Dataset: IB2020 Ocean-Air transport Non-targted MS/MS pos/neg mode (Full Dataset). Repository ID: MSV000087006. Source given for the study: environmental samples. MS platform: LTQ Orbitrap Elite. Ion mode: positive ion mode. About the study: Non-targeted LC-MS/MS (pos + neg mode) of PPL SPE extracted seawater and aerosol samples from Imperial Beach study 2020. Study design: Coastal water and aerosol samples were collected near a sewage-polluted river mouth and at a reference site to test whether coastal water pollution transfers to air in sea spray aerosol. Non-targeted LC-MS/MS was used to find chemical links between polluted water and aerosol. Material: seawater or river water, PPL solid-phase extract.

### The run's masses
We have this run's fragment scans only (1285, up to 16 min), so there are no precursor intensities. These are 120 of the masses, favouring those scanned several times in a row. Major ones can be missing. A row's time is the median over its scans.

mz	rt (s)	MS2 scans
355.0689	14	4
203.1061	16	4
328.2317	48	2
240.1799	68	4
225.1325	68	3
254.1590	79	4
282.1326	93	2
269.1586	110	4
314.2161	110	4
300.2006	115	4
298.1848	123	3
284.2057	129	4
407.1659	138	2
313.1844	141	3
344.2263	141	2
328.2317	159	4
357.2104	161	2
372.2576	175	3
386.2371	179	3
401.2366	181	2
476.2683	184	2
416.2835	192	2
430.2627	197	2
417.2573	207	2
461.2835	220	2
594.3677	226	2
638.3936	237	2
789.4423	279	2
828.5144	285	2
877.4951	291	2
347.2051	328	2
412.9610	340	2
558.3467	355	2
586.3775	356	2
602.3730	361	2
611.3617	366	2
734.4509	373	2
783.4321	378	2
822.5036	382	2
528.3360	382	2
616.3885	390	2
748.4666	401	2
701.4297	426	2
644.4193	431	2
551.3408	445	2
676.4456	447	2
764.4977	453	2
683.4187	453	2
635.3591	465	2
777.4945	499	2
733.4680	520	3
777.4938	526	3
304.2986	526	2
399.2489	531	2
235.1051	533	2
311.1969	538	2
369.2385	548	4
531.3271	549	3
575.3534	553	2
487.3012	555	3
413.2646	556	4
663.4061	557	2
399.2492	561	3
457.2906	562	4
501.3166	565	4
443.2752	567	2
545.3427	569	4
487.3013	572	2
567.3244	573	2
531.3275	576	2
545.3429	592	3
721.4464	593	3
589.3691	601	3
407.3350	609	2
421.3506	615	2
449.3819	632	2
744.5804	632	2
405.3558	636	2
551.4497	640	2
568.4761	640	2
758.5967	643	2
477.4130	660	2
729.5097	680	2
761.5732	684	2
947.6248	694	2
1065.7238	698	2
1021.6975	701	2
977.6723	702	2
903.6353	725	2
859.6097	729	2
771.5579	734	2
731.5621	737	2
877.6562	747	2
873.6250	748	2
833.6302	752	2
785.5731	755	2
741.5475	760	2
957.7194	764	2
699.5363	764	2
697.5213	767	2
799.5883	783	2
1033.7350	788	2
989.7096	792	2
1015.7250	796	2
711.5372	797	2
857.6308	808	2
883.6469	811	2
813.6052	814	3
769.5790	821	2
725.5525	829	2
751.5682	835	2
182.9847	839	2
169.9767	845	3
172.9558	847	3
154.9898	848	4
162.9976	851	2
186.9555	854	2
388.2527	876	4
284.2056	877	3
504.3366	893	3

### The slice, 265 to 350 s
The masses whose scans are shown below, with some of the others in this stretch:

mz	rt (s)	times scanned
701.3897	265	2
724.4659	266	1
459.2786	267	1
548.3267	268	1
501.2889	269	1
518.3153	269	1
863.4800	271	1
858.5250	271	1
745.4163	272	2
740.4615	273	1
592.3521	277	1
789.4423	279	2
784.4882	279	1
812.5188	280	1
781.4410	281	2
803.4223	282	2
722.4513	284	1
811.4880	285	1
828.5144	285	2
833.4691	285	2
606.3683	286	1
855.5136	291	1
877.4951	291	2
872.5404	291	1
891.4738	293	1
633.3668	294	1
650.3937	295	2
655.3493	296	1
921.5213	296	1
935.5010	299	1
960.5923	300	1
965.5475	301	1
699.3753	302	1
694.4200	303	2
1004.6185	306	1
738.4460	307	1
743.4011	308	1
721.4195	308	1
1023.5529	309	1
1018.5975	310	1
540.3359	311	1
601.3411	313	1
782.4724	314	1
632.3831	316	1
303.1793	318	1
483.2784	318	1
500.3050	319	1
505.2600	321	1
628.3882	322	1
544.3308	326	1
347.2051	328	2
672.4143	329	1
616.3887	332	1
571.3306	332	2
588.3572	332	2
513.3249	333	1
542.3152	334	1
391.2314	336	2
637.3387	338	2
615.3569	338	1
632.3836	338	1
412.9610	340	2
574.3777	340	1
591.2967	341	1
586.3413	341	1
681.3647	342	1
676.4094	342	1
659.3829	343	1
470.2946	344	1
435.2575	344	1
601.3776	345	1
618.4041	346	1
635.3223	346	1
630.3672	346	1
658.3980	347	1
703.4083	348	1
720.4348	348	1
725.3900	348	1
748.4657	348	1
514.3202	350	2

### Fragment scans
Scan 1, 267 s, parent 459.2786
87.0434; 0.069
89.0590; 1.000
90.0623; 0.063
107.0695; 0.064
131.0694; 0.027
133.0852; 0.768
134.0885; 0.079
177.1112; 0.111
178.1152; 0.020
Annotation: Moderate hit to decaethylene glycol, OCCOCCOCCOCCOCCOCCOCCOCCOCCOCCO; C20H42O11 as [M+H]+. The formula is firmer than the structure.
Fragment ions:
- 177.1112: C8H17O4+
- 131.0694: C6H11O3+
- 107.0695: C4H11O3+
- 89.0590: C4H9O2+
- 87.0434: C4H7O2+

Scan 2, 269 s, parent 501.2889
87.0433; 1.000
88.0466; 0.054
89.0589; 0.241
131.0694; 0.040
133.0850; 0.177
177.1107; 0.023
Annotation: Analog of undecaethylene glycol (OCCOCCOCCOCCOCCOCCOCCOCCOCCOCCOCCO); mass difference -2.0157, -H2. So [M+H]+ of C22H44O12. Treat the relationship as a lead only.
Fragment ions:
- 177.1107: C8H17O4+
- 131.0694: C6H11O3+
- 89.0589: C4H9O2+
- 87.0433: C4H7O2+

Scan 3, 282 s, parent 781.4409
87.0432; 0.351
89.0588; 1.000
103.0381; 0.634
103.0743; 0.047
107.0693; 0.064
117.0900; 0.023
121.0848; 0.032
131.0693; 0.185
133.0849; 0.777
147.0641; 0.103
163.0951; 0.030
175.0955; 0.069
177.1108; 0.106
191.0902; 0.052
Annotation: By mass alone: 147.0641 C6H11O4+, 131.0693 C6H11O3+, 107.0693 C4H11O3+, 103.0381 C4H7O3+, 89.0588 C4H9O2+, 87.0432 C4H7O2+.

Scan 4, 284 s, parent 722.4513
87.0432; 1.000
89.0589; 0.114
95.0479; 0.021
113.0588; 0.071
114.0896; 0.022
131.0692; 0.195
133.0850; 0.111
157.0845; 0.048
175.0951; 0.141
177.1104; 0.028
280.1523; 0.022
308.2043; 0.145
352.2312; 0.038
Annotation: Best ion formula, uncertain: C32H68NO16+. Another ion of the same compound would help confirm this. Confidence 0.57.
Fragment ions:
- 308.2043: C14H30NO6+
- 175.0951: C8H15O4+
- 157.0845: C8H13O3+
- 131.0692: C6H11O3+
- 113.0588: C6H9O2+
- 89.0589: C4H9O2+
- 87.0432: C4H7O2+

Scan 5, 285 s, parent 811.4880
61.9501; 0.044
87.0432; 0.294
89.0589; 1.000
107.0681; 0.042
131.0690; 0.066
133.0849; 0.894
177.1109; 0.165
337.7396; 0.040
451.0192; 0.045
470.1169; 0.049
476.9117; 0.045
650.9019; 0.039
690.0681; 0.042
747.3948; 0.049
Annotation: C36H75O19+; most likely C36H74O19 as [M+H]+. No structure assigned. Confidence 0.71. Class: Organooxygen compounds.
Fragment ions:
- 177.1109: C8H17O4+
- 131.0690: C6H11O3+
- 89.0589: C4H9O2+
- 87.0432: C4H7O2+
Candidates for C36H74O19 [M+H]+, with the chance of each:
- OCCOCCOCCOCCOCCOCCOCCOCCOCCOCCOCCOCCOCCOCCOCCOCCOCCOCCO 0.44
- other 0.56

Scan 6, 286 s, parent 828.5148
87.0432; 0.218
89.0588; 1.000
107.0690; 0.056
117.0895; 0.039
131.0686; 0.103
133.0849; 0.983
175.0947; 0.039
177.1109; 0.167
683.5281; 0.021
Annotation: Elutes with scan 5, and the two masses fit one molecule, C36H74O19, as [M+H]+ there and [M+NH4]+ here. Tentatively OCCOCCOCCOCCOCCOCCOCCOCCOCCOCCOCCOCCOCCOCCOCCOCCOCCOCCO (C36H74O19, [M+NH4]+). Confidence 0.70. Class: Organooxygen compounds.
Fragment ions:
- 177.1109: C8H17O4+
- 131.0686: C6H11O3+
- 107.0690: C4H11O3+
- 89.0588: C4H9O2+
- 87.0432: C4H7O2+
Candidates for C36H74O19 [M+NH4]+, with the chance of each:
- OCCOCCOCCOCCOCCOCCOCCOCCOCCOCCOCCOCCOCCOCCOCCOCCOCCOCCO 0.70
- other 0.30

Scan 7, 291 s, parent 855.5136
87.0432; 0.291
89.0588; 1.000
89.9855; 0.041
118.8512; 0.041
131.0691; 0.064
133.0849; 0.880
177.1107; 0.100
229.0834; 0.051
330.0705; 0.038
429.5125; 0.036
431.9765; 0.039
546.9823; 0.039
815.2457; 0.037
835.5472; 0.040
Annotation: Best ion formula, uncertain: C38H79O20+. Confidence 0.54.
Fragment ions:
- 229.0834: C14H13O3+
- 177.1107: C8H17O4+
- 131.0691: C6H11O3+
- 89.0588: C4H9O2+
- 87.0432: C4H7O2+
Candidates for C38H78O20 [M+H]+, with the chance of each:
- OCCOCCOCCOCCOCCOCCOCCOCCOCCOCCOCCOCCOCCOCCOCCOCCOCCOCCOCCO 0.39
- other 0.61

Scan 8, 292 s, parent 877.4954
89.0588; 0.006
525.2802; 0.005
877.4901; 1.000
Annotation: Tentatively OCCOCCOCCOCCOCCOCCOCCOCCOCCOCCOCCOCCOCCOCCOCCOCCOCCOCCOCCO (C38H78O20, [M+Na]+). Confidence 0.68. Class: Organooxygen compounds. Another ion of the same compound would help confirm this.
Fragment ions:
- 877.4901: C38H78NaO20+ precursor
- 89.0588: C4H9O2+

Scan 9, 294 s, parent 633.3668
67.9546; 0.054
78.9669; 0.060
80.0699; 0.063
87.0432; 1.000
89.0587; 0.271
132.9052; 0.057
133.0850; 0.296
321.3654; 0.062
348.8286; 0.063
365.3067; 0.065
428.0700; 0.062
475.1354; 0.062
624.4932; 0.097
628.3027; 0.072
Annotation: The ion is C28H57O15+. Another ion of the same compound would help confirm this. Confidence 0.97.
Fragment ions:
- 89.0587: C4H9O2+
- 87.0432: C4H7O2+

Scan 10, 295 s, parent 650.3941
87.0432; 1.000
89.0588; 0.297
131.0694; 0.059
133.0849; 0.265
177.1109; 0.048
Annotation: [M+NH4]+ of C28H56O15, probably CC(=O)OCCOCCOCCOCCOCCOCCOCCOCCOCCOCCOCCOCCOCCO. Confidence 0.75. Class: Carboxylic acids and derivatives.
Fragment ions:
- 177.1109: C8H17O4+
- 131.0694: C6H11O3+
- 89.0588: C4H9O2+
- 87.0432: C4H7O2+
Candidates for C28H56O15 [M+NH4]+, with the chance of each:
- CC(=O)OCCOCCOCCOCCOCCOCCOCCOCCOCCOCCOCCOCCOCCO 0.75
- other 0.25

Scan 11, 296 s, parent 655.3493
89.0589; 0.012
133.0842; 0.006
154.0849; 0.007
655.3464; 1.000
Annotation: Comes out with scan 10, and together they fit one molecule, C28H56O15, as [M+NH4]+ there and [M+Na]+ here. [M+Na]+ of C28H56O15, probably CC(=O)OCCOCCOCCOCCOCCOCCOCCOCCOCCOCCOCCOCCOCCO. Confidence 0.70. Class: Carboxylic acids and derivatives. Another ion of the same compound would help confirm this.
Fragment ions:
- 655.3464: C28H56NaO15+ precursor
- 89.0589: C4H9O2+

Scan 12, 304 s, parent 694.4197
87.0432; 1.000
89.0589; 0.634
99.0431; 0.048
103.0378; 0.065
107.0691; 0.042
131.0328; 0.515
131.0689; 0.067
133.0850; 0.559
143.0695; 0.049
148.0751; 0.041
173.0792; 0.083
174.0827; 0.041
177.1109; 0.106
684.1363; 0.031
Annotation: C30H64NO16+; most likely C30H60O16 as [M+NH4]+. No structure assigned. Confidence 0.93. Class: Organooxygen compounds.
Fragment ions:
- 177.1109: C8H17O4+
- 173.0792: C8H13O4+
- 143.0695: C7H11O3+
- 131.0689: C6H11O3+
- 131.0328: C5H7O4+
- 107.0691: C4H11O3+
- 103.0378: C4H7O3+
- 99.0431: C5H7O2+
- 89.0589: C4H9O2+
- 87.0432: C4H7O2+
Candidates for C30H60O16 [M+NH4]+, with the chance of each:
- CC(=O)OCCOCCOCCOCCOCCOCCOCCOCCOCCOCCOCCOCCOCCOCCO (in silico) 0.18
- other 0.82

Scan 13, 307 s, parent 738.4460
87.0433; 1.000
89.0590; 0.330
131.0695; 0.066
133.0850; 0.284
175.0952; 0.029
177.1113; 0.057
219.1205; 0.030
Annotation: C32H68NO17+; most likely C32H64O17 as [M+NH4]+. No structure assigned. Confidence 0.96. Class: Organooxygen compounds.
Fragment ions:
- 177.1113: C8H17O4+
- 131.0695: C6H11O3+
- 89.0590: C4H9O2+
- 87.0433: C4H7O2+
Candidates for C32H64O17 [M+NH4]+, with the chance of each:
- CC(=O)OCCOCCOCCOCCOCCOCCOCCOCCOCCOCCOCCOCCOCCOCCOCCO 0.44
- other 0.56

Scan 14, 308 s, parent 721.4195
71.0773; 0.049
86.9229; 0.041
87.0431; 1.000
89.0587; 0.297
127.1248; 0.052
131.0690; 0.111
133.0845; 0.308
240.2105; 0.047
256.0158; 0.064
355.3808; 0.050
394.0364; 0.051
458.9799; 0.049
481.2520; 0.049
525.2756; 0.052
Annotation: Elutes with scan 13, and together they fit one molecule, C32H64O17, as [M+NH4]+ there and [M+H]+ here. That would make the ion C32H65O17+.
Fragment ions:
- 131.0690: C6H11O3+
- 89.0587: C4H9O2+
- 87.0431: C4H7O2+

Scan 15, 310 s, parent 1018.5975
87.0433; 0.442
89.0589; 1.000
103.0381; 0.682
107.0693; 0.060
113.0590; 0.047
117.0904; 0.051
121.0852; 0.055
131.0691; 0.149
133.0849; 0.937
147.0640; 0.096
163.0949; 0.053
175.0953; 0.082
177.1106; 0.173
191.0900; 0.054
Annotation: By mass alone: 147.0640 C6H11O4+, 131.0691 C6H11O3+, 121.0852 C5H13O3+, 117.0904 C6H13O2+, 107.0693 C4H11O3+, 103.0381 C4H7O3+, 89.0589 C4H9O2+, 87.0433 C4H7O2+.

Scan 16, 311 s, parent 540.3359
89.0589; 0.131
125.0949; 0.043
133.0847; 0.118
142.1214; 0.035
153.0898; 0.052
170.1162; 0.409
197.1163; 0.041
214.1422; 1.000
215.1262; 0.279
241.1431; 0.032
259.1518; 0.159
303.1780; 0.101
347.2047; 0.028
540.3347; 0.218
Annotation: C25H50NO11+; most likely C25H49NO11 as [M+H]+. No structure assigned. Confidence 0.98.
Fragment ions:
- 540.3347: C25H50NO11+ precursor
- 303.1780: C15H27O6+
- 259.1518: C13H23O5+
- 215.1262: C11H19O4+
- 214.1422: C11H20NO3+
- 197.1163: C11H17O3+
- 170.1162: C9H16NO2+
- 153.0898: C9H13O2+
- 125.0949: C8H13O+
- 89.0589: C4H9O2+
Candidates for C25H49NO11 [M+H]+, with the chance of each:
- NC(=O)CCCCCCCC(=O)OCCOCCOCCOCCOCCOCCOCCOCCO (in silico) 0.14
- other 0.86

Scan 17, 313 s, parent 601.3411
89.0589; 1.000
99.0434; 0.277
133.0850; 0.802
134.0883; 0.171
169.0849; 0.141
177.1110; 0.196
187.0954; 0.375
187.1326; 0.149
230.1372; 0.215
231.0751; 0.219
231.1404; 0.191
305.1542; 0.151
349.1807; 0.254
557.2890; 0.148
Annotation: Best ion formula, uncertain: C27H53O14+. Another ion of the same compound would help confirm this. Confidence 0.90.
Fragment ions:
- 187.0954: C9H15O4+
- 177.1110: C8H17O4+
- 169.0849: C9H13O3+
- 99.0434: C5H7O2+
- 89.0589: C4H9O2+

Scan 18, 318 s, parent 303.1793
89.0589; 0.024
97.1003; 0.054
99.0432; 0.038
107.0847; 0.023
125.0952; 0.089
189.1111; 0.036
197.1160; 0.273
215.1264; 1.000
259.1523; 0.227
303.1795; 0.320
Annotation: C15H27O6+; most likely C15H26O6 as [M+H]+. No structure assigned. Confidence 0.90.
Fragment ions:
- 303.1795: C15H27O6+ precursor
- 259.1523: C13H23O5+ loss of C2H4O
- 215.1264: C11H19O4+ loss of C4H8O2
- 197.1160: C11H17O3+
- 125.0952: C8H13O+
- 97.1003: C7H13+
Candidates for C15H26O6 [M+H]+, with the chance of each:
- O=C1CCCCCCCC(=O)OCCOCCOCCO1 (in silico) 0.17
- other 0.83

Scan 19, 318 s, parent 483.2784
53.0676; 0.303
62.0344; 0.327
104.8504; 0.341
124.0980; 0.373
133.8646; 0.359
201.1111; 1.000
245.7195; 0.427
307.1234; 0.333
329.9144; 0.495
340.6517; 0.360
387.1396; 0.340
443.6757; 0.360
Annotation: The ion is C22H43O11+. A better scan would help confirm this.

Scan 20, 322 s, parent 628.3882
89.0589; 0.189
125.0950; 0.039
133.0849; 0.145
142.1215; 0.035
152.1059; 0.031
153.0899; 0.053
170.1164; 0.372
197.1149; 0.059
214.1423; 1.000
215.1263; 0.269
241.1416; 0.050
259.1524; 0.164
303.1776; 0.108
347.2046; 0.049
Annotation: Best ion formula, uncertain: C29H58NO13+. Another ion of the same compound would help confirm this. Confidence 0.69.
Fragment ions:
- 347.2046: C17H31O7+
- 303.1776: C15H27O6+
- 259.1524: C13H23O5+
- 241.1416: C13H21O4+
- 215.1263: C11H19O4+
- 214.1423: C11H20NO3+
- 197.1149: C11H17O3+
- 170.1164: C9H16NO2+
- 153.0899: C9H13O2+
- 89.0589: C4H9O2+

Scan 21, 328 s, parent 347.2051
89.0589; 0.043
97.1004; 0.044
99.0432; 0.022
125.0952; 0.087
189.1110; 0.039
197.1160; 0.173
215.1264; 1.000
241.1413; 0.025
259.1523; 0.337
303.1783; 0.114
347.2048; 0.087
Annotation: C17H31O7+; most likely C17H30O7 as [M+H]+. No structure assigned. Confidence 0.87.
Fragment ions:
- 347.2048: C17H31O7+ precursor
- 303.1783: C15H27O6+ loss of C2H4O
- 259.1523: C13H23O5+ loss of C4H8O2
- 215.1264: C11H19O4+
- 197.1160: C11H17O3+
- 125.0952: C8H13O+
- 97.1004: C7H13+
- 89.0589: C4H9O2+
Candidates, with the chance of each:
- 1,4,7,10,13-pentaoxacyclodocosane-14,22-dione, O=C1CCCCCCCC(=O)OCCOCCOCCOCCO1 as [M+H]+ 0.48
- bis[2-(2-hydroxyethoxy)ethyl] nonanedioate, O=C(CCCCCCCC(=O)OCCOCCO)OCCOCCO as [M+H-H2O]+ 0.10
- other 0.42

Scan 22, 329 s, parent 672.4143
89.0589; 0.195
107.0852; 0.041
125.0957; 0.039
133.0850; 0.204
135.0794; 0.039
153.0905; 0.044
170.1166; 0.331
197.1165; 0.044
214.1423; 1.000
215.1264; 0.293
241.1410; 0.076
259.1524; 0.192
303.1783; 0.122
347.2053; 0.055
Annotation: By mass alone: 170.1166 C9H16NO2+, 89.0589 C4H9O2+.

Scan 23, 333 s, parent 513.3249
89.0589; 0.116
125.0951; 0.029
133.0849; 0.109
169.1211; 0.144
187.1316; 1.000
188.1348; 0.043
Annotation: The ion is C24H49O11+. Confidence 0.95. Class: Fatty Acyls.
Fragment ions:
- 187.1316: C10H19O3+
- 169.1211: C10H17O2+
- 89.0589: C4H9O2+

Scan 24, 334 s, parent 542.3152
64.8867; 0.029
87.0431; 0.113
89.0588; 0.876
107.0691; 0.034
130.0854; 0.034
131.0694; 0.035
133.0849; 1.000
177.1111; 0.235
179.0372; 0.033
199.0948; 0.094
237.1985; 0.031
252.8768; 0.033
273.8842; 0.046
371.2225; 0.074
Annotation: C24H48NO12+; most likely C24H44O12 as [M+NH4]+. No structure assigned. Confidence 0.96.
Fragment ions:
- 199.0948: C10H15O4+
- 177.1111: C8H17O4+
- 89.0588: C4H9O2+
- 87.0431: C4H7O2+

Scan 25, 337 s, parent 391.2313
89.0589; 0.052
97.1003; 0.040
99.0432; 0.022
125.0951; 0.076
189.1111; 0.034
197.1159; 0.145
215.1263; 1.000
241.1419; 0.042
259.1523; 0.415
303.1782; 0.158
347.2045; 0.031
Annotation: C19H35O8+; most likely C19H34O8 as [M+H]+. No structure assigned. Confidence 0.80.
Fragment ions:
- 303.1782: C15H27O6+ loss of C4H8O2
- 259.1523: C13H23O5+
- 241.1419: C13H21O4+
- 215.1263: C11H19O4+
- 197.1159: C11H17O3+
- 125.0951: C8H13O+
- 89.0589: C4H9O2+
Candidates for C19H34O8 [M+H]+, with the chance of each:
- O=C1CCCCCCCC(=O)OCCOCCOCCOCCOCCO1 (in silico) 0.19
- other 0.81

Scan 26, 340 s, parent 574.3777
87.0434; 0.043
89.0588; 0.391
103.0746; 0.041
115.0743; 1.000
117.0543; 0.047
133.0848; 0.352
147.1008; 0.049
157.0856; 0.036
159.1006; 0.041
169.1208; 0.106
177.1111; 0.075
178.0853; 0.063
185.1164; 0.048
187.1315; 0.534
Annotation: C26H56NO12+; most likely C26H52O12 as [M+NH4]+. No structure assigned. Confidence 0.95.
Fragment ions:
- 187.1315: C10H19O3+
- 185.1164: C10H17O3+
- 178.0853: C10H12NO2+
- 177.1111: C8H17O4+
- 169.1208: C10H17O2+
- 159.1006: C8H15O3+
- 147.1008: C7H15O3+
- 117.0543: C5H9O3+
- 115.0743: C6H11O2+
- 103.0746: C5H11O2+
- 89.0588: C4H9O2+
- 87.0434: C4H7O2+
Candidates for C26H52O12 [M+NH4]+, with the chance of each:
- CCCC(=O)OCCOCCOCCOCCOCCOCCOCCOCCOCCOCCOCC 0.07
- CCCCCC(=O)OCCOCCOCCOCCOCCOCCOCCOCCOCCOCCO 0.03
- other 0.90

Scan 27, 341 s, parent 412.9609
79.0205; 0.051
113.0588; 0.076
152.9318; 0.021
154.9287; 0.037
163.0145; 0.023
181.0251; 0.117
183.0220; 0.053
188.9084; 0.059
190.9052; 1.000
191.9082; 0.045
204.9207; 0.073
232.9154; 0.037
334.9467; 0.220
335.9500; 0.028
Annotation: Likely inorganic or metal-containing ion. Confidence 0.80.

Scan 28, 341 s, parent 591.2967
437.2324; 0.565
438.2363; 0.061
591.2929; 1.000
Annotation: C26H48NaO13+; most likely C26H48O13 as [M+Na]+. No structure assigned. Another ion of the same compound would help confirm this. Confidence 0.73.
Fragment ions:
- 591.2929: C26H48NaO13+ precursor
- 437.2324: C18H38NaO10+

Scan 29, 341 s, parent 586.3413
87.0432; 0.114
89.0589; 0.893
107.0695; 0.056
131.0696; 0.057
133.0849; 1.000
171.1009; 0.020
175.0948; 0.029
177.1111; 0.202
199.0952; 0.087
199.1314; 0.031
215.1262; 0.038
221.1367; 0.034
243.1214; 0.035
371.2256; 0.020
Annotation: Comes out with scan 28, and together they fit one molecule, C26H48O13, as [M+Na]+ there and [M+NH4]+ here. So this ion is probably C26H52NO13+.
Fragment ions:
- 199.0952: C10H15O4+
- 177.1111: C8H17O4+
- 131.0696: C6H11O3+
- 107.0695: C4H11O3+
- 89.0589: C4H9O2+
- 87.0432: C4H7O2+

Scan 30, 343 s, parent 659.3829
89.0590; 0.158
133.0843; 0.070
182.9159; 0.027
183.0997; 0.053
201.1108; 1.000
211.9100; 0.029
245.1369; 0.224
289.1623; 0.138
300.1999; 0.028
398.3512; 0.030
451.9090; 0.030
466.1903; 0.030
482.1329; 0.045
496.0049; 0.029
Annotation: C30H59O15+; most likely C30H58O15 as [M+H]+. No structure assigned. Confidence 0.86.
Fragment ions:
- 289.1623: C14H25O6+
- 245.1369: C12H21O5+
- 201.1108: C10H17O4+
- 183.0997: C10H15O3+
- 89.0590: C4H9O2+
Candidates for C30H58O15 [M+H]+, with the chance of each:
- O=C(O)CCCCCCC(=O)OCCOCCOCCOCCOCCOCCOCCOCCOCCOCCOCCO (in silico) 0.07
- O=C(CCCCCCC(=O)OCCOCCOCCOCCOCCOCCO)OCCOCCOCCOCCOCCO (in silico) 0.06
- other 0.87

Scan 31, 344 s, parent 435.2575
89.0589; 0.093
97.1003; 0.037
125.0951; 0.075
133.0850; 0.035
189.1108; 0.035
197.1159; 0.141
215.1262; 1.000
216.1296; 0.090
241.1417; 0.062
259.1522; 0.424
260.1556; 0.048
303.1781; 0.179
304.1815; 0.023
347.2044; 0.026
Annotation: C21H39O9+; most likely C21H38O9 as [M+H]+. No structure assigned. Confidence 0.87.
Fragment ions:
- 303.1781: C15H27O6+
- 259.1522: C13H23O5+
- 241.1417: C13H21O4+
- 215.1262: C11H19O4+
- 197.1159: C11H17O3+
- 125.0951: C8H13O+
- 89.0589: C4H9O2+
Candidates for C21H38O9 [M+H]+, with the chance of each:
- O=C1CCCCCCCC(=O)OCCOCCOCCOCCOCCOCCO1 (in silico) 0.17
- other 0.83

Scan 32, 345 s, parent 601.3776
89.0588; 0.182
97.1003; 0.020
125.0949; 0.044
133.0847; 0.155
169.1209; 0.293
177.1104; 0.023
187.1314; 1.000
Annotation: The ion is C28H57O13+. Another ion of the same compound would help confirm this. Confidence 0.96.
Fragment ions:
- 187.1314: C10H19O3+
- 169.1209: C10H17O2+
- 125.0949: C8H13O+
- 89.0588: C4H9O2+

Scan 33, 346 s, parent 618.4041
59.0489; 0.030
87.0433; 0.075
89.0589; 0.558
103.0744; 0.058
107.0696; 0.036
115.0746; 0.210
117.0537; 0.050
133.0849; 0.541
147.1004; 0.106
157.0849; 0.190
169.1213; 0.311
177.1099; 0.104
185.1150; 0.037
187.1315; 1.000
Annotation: C28H60NO13+; most likely C28H56O13 as [M+NH4]+. No structure assigned. Confidence 0.88. Class: Fatty Acyls. A better scan would help confirm this.
Fragment ions:
- 187.1315: C10H19O3+
- 177.1099: C8H17O4+
- 169.1213: C10H17O2+
- 157.0849: C8H13O3+
- 147.1004: C7H15O3+
- 117.0537: C5H9O3+
- 115.0746: C6H11O2+
- 103.0744: C5H11O2+
- 89.0589: C4H9O2+
- 87.0433: C4H7O2+
Candidates for C28H56O13 [M+NH4]+, with the chance of each:
- O=C(CCCCCCCO)OCCOCCOCCOCCOCCOCCOCCOCCOCCOCCO (in silico) 0.13
- CCCCCC(O)CC(=O)OCCOCCOCCOCCOCCOCCOCCOCCOCCOCCO (in silico) 0.03
- other 0.84

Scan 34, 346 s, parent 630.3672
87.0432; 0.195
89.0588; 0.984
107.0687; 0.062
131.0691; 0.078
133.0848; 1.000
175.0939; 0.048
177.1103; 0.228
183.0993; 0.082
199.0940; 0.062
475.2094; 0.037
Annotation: Best ion formula, uncertain: C28H56NO14+. Confidence 0.64.
Fragment ions:
- 199.0940: C10H15O4+
- 183.0993: C10H15O3+
- 177.1103: C8H17O4+
- 131.0691: C6H11O3+
- 107.0687: C4H11O3+
- 89.0588: C4H9O2+
- 87.0432: C4H7O2+

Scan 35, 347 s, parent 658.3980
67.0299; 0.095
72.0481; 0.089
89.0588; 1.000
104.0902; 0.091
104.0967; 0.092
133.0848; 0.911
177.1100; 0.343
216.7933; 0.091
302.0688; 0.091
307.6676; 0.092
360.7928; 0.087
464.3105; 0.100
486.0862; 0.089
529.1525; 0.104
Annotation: Best ion formula, uncertain: C30H60NO14+. Confidence 0.81.
Fragment ions:
- 464.3105: C27H44O6+•
- 302.0688: C8H16NO11+
- 177.1100: C8H17O4+
- 89.0588: C4H9O2+

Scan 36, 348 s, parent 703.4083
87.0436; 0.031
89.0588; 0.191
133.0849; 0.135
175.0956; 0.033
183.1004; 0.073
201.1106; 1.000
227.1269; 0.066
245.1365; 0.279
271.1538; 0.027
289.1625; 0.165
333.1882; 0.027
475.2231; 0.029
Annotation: The ion is C32H63O16+. Confidence 0.93.
Fragment ions:
- 289.1625: C14H25O6+
- 245.1365: C12H21O5+
- 227.1269: C12H19O4+
- 201.1106: C10H17O4+
- 183.1004: C10H15O3+
- 89.0588: C4H9O2+

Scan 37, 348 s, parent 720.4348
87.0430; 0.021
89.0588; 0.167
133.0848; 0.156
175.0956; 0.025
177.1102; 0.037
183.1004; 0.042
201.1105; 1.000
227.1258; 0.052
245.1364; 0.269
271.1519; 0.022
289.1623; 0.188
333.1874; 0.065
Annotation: C32H66NO16+; most likely C32H62O16 as [M+NH4]+. No structure assigned. Confidence 0.91.
Fragment ions:
- 333.1874: C16H29O7+
- 289.1623: C14H25O6+
- 245.1364: C12H21O5+
- 227.1258: C12H19O4+
- 201.1105: C10H17O4+
- 183.1004: C10H15O3+
- 89.0588: C4H9O2+
Candidates for C32H62O16 [M+NH4]+, with the chance of each:
- O=C(CCCCCCC(=O)OCCOCCOCCOCCOCCOCCO)OCCOCCOCCOCCOCCOCCO (in silico) 0.08
- O=C(O)CCCCCCC(=O)OCCOCCOCCOCCOCCOCCOCCOCCOCCOCCOCCOCCO (in silico) 0.08
- other 0.84

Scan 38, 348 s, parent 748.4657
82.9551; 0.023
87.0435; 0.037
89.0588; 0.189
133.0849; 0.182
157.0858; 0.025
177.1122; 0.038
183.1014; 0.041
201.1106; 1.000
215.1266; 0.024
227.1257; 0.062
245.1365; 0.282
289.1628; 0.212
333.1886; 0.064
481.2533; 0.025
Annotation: Best ion formula, uncertain: C34H70NO16+. The call may need more than this one scan. Confidence 0.56.
Fragment ions:
- 333.1886: C16H29O7+
- 289.1628: C14H25O6+
- 245.1365: C12H21O5+
- 227.1257: C12H19O4+
- 201.1106: C10H17O4+
- 89.0588: C4H9O2+

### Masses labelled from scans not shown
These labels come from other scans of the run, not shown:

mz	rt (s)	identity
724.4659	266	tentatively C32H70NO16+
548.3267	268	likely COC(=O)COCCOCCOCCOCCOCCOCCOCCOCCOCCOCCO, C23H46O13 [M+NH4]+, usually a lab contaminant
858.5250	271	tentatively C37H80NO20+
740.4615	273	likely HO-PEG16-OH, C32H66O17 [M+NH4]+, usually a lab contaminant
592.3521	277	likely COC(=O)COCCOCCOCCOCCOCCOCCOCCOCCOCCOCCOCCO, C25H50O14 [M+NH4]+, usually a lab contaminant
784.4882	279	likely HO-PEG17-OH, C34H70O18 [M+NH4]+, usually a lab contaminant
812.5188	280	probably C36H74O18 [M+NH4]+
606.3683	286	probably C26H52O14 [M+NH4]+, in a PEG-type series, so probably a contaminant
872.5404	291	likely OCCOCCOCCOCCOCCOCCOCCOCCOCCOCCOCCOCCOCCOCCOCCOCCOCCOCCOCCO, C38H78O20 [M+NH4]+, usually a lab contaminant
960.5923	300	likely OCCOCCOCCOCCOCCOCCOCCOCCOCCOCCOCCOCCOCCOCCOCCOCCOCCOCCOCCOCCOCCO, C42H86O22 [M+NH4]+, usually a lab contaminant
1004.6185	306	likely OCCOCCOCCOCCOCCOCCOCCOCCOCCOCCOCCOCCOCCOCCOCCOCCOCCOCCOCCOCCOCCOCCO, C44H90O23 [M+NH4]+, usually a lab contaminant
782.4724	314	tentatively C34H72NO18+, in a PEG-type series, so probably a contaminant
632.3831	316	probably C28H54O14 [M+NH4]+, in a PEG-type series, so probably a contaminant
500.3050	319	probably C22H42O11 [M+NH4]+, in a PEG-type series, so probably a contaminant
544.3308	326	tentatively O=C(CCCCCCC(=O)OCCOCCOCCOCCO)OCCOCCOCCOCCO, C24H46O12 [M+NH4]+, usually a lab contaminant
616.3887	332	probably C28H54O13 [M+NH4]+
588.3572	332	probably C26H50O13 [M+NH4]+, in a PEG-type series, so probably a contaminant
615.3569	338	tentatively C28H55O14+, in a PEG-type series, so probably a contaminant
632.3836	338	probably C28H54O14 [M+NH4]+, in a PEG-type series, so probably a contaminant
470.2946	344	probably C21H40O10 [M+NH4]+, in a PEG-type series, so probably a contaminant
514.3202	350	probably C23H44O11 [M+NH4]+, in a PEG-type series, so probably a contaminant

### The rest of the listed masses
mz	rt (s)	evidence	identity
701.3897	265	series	likely a PEG-type polymer or detergent, one of a series with steps of C2H4O
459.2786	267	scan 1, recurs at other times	tentatively decaethylene glycol or an isomer, C20H42O11 [M+H]+, usually a lab contaminant (perhaps background, or a peak's tail)
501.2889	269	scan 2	probably C22H44O12 [M+H]+
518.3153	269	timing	probably [M+NH4]+ of the molecule that gives 501.2889 (C22H44O12)
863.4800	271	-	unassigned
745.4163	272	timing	probably [M+Na]+ of the molecule that gives 740.4615 (likely HO-PEG16-OH), usually a lab contaminant
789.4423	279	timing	probably [M+Na]+ of the molecule that gives 784.4882 (likely HO-PEG17-OH), usually a lab contaminant
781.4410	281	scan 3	unassigned
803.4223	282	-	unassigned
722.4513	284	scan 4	tentatively C32H68NO16+
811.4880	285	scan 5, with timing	probably [M+H]+ of the molecule that gives 828.5144 (C36H74O19), usually a lab contaminant
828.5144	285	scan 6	tentatively OCCOCCOCCOCCOCCOCCOCCOCCOCCOCCOCCOCCOCCOCCOCCOCCOCCOCCO, C36H74O19 [M+NH4]+, usually a lab contaminant
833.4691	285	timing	probably [M+Na]+ of the molecule that gives 828.5144 (C36H74O19), usually a lab contaminant
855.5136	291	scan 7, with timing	probably [M+H]+ of the molecule that gives 872.5404 (C38H78O20), usually a lab contaminant
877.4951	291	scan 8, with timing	probably [M+Na]+ of the molecule that gives 872.5404 (C38H78O20), usually a lab contaminant
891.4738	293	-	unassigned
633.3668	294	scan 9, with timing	probably [M+H]+ of the molecule that gives 650.3937 (C28H56O15), usually a lab contaminant
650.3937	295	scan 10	likely CC(=O)OCCOCCOCCOCCOCCOCCOCCOCCOCCOCCOCCOCCOCCO, C28H56O15 [M+NH4]+, usually a lab contaminant
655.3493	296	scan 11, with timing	probably [M+Na]+ of the molecule that gives 650.3937 (C28H56O15), usually a lab contaminant
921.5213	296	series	likely a PEG-type polymer or detergent, one of a series with steps of C2H4O
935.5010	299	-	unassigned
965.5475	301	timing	probably [M+Na]+ of the molecule that gives 960.5923 (C42H86O22), usually a lab contaminant
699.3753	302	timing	probably [M+Na]+ of the molecule that gives 694.4200 (C30H60O16), in a PEG-type series, so probably a contaminant
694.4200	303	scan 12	probably C30H60O16 [M+NH4]+, in a PEG-type series, so probably a contaminant
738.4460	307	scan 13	probably C32H64O17 [M+NH4]+, in a PEG-type series, so probably a contaminant
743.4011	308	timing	probably [M+Na]+ of the molecule that gives 738.4460 (C32H64O17), in a PEG-type series, so probably a contaminant
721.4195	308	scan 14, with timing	probably [M+H]+ of the molecule that gives 738.4460 (C32H64O17), in a PEG-type series, so probably a contaminant
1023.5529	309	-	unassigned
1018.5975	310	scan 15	unassigned
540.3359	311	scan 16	probably C25H49NO11 [M+H]+
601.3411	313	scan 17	tentatively C27H53O14+
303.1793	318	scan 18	probably C15H26O6 [M+H]+, in a PEG-type series, so probably a contaminant
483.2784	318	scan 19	probably C22H43O11+, in a PEG-type series, so probably a contaminant
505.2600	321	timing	probably [M+Na]+ of the molecule that gives 500.3050 (C22H42O11), in a PEG-type series, so probably a contaminant
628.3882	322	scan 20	tentatively C29H58NO13+
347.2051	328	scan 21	probably C17H30O7 [M+H]+, in a PEG-type series, so probably a contaminant
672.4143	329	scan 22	unassigned
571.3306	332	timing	probably [M+H]+ of the molecule that gives 588.3572 (C26H50O13), in a PEG-type series, so probably a contaminant
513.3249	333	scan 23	C24H49O11+
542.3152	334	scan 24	probably C24H44O12 [M+NH4]+, in a PEG-type series, so probably a contaminant
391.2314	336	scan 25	probably C19H34O8 [M+H]+, in a PEG-type series, so probably a contaminant
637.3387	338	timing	probably [M+Na]+ of the molecule that gives 632.3836 (C28H54O14), in a PEG-type series, so probably a contaminant
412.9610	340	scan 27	probably an inorganic or metal-containing ion
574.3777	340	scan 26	probably C26H52O12 [M+NH4]+
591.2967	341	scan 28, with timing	probably [M+Na]+ of the molecule that gives 586.3413 (C26H48O13), in a PEG-type series, so probably a contaminant
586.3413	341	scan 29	probably C26H48O13 [M+NH4]+, in a PEG-type series, so probably a contaminant
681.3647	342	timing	probably [M+Na]+ of the molecule that gives 659.3829 (C30H58O15), in a PEG-type series, so probably a contaminant
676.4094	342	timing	probably [M+NH4]+ of the molecule that gives 659.3829 (C30H58O15), in a PEG-type series, so probably a contaminant
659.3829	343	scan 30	probably C30H58O15 [M+H]+, in a PEG-type series, so probably a contaminant
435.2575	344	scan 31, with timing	probably [M+H-H2O]+ of the molecule that gives 470.2946 (C21H40O10), in a PEG-type series, so probably a contaminant
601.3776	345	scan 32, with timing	probably [M+H]+ of the molecule that gives 618.4041 (C28H56O13)
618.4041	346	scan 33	probably C28H56O13 [M+NH4]+
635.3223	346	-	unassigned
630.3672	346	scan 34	tentatively C28H56NO14+, in a PEG-type series, so probably a contaminant
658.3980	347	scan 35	tentatively C30H60NO14+
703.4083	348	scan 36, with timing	probably [M+H]+ of the molecule that gives 720.4348 (C32H62O16), in a PEG-type series, so probably a contaminant
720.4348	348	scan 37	probably C32H62O16 [M+NH4]+, in a PEG-type series, so probably a contaminant
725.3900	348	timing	probably [M+Na]+ of the molecule that gives 720.4348 (C32H62O16), in a PEG-type series, so probably a contaminant
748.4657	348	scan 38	tentatively C34H70NO16+

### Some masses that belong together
- At 269 s, 2 masses probably come from one molecule, C22H44O12: 501.2889 [M+H]+ and 518.3153 [M+NH4]+.
- At 273 s, 2 masses probably come from one molecule, likely HO-PEG16-OH (C32H66O17), usually a lab contaminant: 740.4615 [M+NH4]+ and 745.4163 [M+Na]+.
- At 279 s, 2 masses probably come from one molecule, likely HO-PEG17-OH (C34H70O18), usually a lab contaminant: 784.4882 [M+NH4]+ and 789.4423 [M+Na]+.
- At 285 s, 3 masses probably come from one molecule, tentatively OCCOCCOCCOCCOCCOCCOCCOCCOCCOCCOCCOCCOCCOCCOCCOCCOCCOCCO (C36H74O19), usually a lab contaminant: 828.5144 [M+NH4]+, 811.4880 [M+H]+ and 833.4691 [M+Na]+.
- At 291 s, 3 masses probably come from one molecule, likely OCCOCCOCCOCCOCCOCCOCCOCCOCCOCCOCCOCCOCCOCCOCCOCCOCCOCCOCCO (C38H78O20), usually a lab contaminant: 872.5404 [M+NH4]+, 855.5136 [M+H]+ and 877.4951 [M+Na]+.
- At 295 s, 3 masses probably come from one molecule, likely CC(=O)OCCOCCOCCOCCOCCOCCOCCOCCOCCOCCOCCOCCOCCO (C28H56O15), usually a lab contaminant: 650.3937 [M+NH4]+, 633.3668 [M+H]+ and 655.3493 [M+Na]+.
- At 300 s, 2 masses probably come from one molecule, likely OCCOCCOCCOCCOCCOCCOCCOCCOCCOCCOCCOCCOCCOCCOCCOCCOCCOCCOCCOCCOCCO (C42H86O22), usually a lab contaminant: 960.5923 [M+NH4]+ and 965.5475 [M+Na]+.
- At 303 s, 2 masses probably come from one molecule, C30H60O16, in a PEG-type series, so probably a contaminant: 694.4200 [M+NH4]+ and 699.3753 [M+Na]+.
- At 307 s, 3 masses probably come from one molecule, C32H64O17, in a PEG-type series, so probably a contaminant: 738.4460 [M+NH4]+, 721.4195 [M+H]+ and 743.4011 [M+Na]+.
- At 319 s, 2 masses probably come from one molecule, C22H42O11, in a PEG-type series, so probably a contaminant: 500.3050 [M+NH4]+ and 505.2600 [M+Na]+.
- At 332 s, 2 masses probably come from one molecule, C26H50O13, in a PEG-type series, so probably a contaminant: 588.3572 [M+NH4]+ and 571.3306 [M+H]+.
- At 338 s, 2 masses probably come from one molecule, C28H54O14, in a PEG-type series, so probably a contaminant: 632.3836 [M+NH4]+ and 637.3387 [M+Na]+.
- At 341 s, 2 masses probably come from one molecule, C26H48O13, in a PEG-type series, so probably a contaminant: 586.3413 [M+NH4]+ and 591.2967 [M+Na]+.
- At 343 s, 3 masses probably come from one molecule, C30H58O15, in a PEG-type series, so probably a contaminant: 659.3829 [M+H]+, 681.3647 [M+Na]+ and 676.4094 [M+NH4]+.
- At 344 s, 2 masses probably come from one molecule, C21H40O10, in a PEG-type series, so probably a contaminant: 470.2946 [M+NH4]+ and 435.2575 [M+H-H2O]+.
- At 346 s, 2 masses probably come from one molecule, C28H56O13: 618.4041 [M+NH4]+ and 601.3776 [M+H]+.
- At 348 s, 3 masses probably come from one molecule, C32H62O16, in a PEG-type series, so probably a contaminant: 720.4348 [M+NH4]+, 703.4083 [M+H]+ and 725.3900 [M+Na]+.